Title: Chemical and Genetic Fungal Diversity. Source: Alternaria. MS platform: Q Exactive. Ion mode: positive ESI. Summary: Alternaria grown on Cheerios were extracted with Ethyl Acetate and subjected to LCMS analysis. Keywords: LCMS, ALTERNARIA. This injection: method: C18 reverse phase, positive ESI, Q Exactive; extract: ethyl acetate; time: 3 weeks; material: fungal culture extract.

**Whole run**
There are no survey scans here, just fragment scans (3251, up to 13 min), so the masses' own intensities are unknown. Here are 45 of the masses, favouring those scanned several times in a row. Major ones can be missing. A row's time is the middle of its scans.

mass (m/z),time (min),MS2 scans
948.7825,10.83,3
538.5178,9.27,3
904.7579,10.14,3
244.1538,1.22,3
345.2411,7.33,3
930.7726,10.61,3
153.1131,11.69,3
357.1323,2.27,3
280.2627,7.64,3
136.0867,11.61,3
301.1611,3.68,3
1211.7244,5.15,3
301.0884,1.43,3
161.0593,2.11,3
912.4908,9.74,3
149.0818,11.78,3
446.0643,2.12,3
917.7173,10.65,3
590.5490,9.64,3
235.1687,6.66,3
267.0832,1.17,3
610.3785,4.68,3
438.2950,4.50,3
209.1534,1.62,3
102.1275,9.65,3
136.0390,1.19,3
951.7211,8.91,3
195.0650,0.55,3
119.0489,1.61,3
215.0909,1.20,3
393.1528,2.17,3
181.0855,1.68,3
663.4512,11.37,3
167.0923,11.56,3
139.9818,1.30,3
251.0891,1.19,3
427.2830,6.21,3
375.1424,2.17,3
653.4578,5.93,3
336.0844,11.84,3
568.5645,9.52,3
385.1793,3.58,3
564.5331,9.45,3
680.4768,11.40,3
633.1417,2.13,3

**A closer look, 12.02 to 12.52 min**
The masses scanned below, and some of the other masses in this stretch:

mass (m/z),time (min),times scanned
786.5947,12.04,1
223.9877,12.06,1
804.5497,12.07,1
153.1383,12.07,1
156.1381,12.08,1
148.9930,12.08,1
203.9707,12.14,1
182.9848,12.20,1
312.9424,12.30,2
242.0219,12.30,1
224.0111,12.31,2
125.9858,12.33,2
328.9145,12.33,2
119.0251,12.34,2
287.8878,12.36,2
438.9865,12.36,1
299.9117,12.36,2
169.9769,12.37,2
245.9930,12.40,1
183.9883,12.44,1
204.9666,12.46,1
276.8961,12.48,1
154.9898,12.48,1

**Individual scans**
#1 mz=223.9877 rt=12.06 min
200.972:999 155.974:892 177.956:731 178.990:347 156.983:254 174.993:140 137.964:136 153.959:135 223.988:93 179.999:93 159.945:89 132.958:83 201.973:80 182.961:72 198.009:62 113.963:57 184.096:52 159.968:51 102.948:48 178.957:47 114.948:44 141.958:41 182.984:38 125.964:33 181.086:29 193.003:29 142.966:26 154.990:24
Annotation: Likely inorganic or metal-containing ion. (p = 0.80)

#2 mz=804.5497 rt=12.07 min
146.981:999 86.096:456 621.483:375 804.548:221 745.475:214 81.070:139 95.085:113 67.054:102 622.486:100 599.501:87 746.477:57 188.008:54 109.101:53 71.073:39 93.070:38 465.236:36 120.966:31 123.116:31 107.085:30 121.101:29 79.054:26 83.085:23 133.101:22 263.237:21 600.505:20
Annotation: Neutral losses: C3H9N to 745.475. Peaks explained: 745.475 C41H71NaO8P+, 146.981 C2H5NaO4P+, 86.096 C5H12N+. A weak lead: PC 36:4, C44H80NO8P, [M+Na]+. (p = 0.60)

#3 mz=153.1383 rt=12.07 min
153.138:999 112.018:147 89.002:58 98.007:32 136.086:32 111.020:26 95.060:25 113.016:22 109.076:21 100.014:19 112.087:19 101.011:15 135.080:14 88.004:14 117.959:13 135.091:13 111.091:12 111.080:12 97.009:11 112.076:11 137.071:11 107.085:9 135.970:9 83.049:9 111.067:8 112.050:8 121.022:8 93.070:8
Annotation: Ion formula probably C9H17N2+. Another ion of the same compound would help confirm this.

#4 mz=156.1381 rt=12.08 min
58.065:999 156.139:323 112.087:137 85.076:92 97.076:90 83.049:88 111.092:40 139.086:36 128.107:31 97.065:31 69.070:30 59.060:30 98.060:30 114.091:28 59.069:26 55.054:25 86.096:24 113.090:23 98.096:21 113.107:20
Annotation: Tentatively Triacetonamine, CC1(C)CC(=O)CC(C)(C)N1 (C9H17NO, [M+H]+). (p = 0.61).
Structure candidates for C9H17NO [M+H]+, most likely first: Triacetonamine, CC1(C)CC(=O)CC(C)(C)N1: 0.61; 3-amino-3,5,5-trimethylcyclohexan-1-one, CC1(C)CC(=O)CC(C)(N)C1: 0.06; 6-amino-2,6-dimethylhept-2-en-4-one, CC(C)=CC(=O)CC(C)(C)N: 0.04; none of these: 0.29

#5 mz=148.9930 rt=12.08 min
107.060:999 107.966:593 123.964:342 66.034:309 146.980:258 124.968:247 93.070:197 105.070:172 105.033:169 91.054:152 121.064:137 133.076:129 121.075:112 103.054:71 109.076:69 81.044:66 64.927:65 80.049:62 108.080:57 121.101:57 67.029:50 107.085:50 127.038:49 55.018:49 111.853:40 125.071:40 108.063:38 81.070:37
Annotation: Unassigned.

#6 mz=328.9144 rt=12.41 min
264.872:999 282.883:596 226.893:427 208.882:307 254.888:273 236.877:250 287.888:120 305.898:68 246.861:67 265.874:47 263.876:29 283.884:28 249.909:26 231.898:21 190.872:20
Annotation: Likely inorganic or metal-containing ion. (p = 0.80)

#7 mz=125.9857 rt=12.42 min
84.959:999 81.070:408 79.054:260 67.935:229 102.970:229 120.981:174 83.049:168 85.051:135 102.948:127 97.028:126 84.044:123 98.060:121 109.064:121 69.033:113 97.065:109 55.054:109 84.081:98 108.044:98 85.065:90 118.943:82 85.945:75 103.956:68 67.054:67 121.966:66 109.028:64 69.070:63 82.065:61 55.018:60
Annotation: No annotation.

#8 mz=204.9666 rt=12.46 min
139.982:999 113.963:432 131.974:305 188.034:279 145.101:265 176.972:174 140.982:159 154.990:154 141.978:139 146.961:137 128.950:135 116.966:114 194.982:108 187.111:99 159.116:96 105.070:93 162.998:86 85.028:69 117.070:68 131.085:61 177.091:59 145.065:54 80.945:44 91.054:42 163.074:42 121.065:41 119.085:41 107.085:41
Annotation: Likely inorganic or metal-containing ion. (p = 0.80)

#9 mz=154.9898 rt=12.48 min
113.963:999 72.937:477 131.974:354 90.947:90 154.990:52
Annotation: Likely inorganic or metal-containing ion. (p = 0.80)

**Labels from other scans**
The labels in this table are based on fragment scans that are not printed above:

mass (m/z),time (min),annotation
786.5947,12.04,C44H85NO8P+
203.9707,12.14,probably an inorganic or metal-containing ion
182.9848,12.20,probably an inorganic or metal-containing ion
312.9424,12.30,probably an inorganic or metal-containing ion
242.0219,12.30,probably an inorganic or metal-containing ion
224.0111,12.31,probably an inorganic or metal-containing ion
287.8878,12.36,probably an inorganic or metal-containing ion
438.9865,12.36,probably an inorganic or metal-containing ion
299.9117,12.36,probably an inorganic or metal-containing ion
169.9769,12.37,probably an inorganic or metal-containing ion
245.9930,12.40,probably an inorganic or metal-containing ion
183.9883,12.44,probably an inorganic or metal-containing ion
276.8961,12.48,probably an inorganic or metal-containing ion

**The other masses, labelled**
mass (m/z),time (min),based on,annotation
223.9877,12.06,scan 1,probably an inorganic or metal-containing ion
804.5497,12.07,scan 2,"tentatively PC 36:4, C44H80NO8P [M+Na]+"
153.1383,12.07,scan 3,tentatively C9H17N2+
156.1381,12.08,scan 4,"tentatively Triacetonamine, C9H17NO [M+H]+, usually a lab contaminant"
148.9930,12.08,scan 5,no label
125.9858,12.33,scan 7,no label
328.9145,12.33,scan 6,probably an inorganic or metal-containing ion
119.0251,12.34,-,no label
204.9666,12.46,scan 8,probably an inorganic or metal-containing ion
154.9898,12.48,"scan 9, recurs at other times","probably an inorganic or metal-containing ion (perhaps background, or a peak's tail)"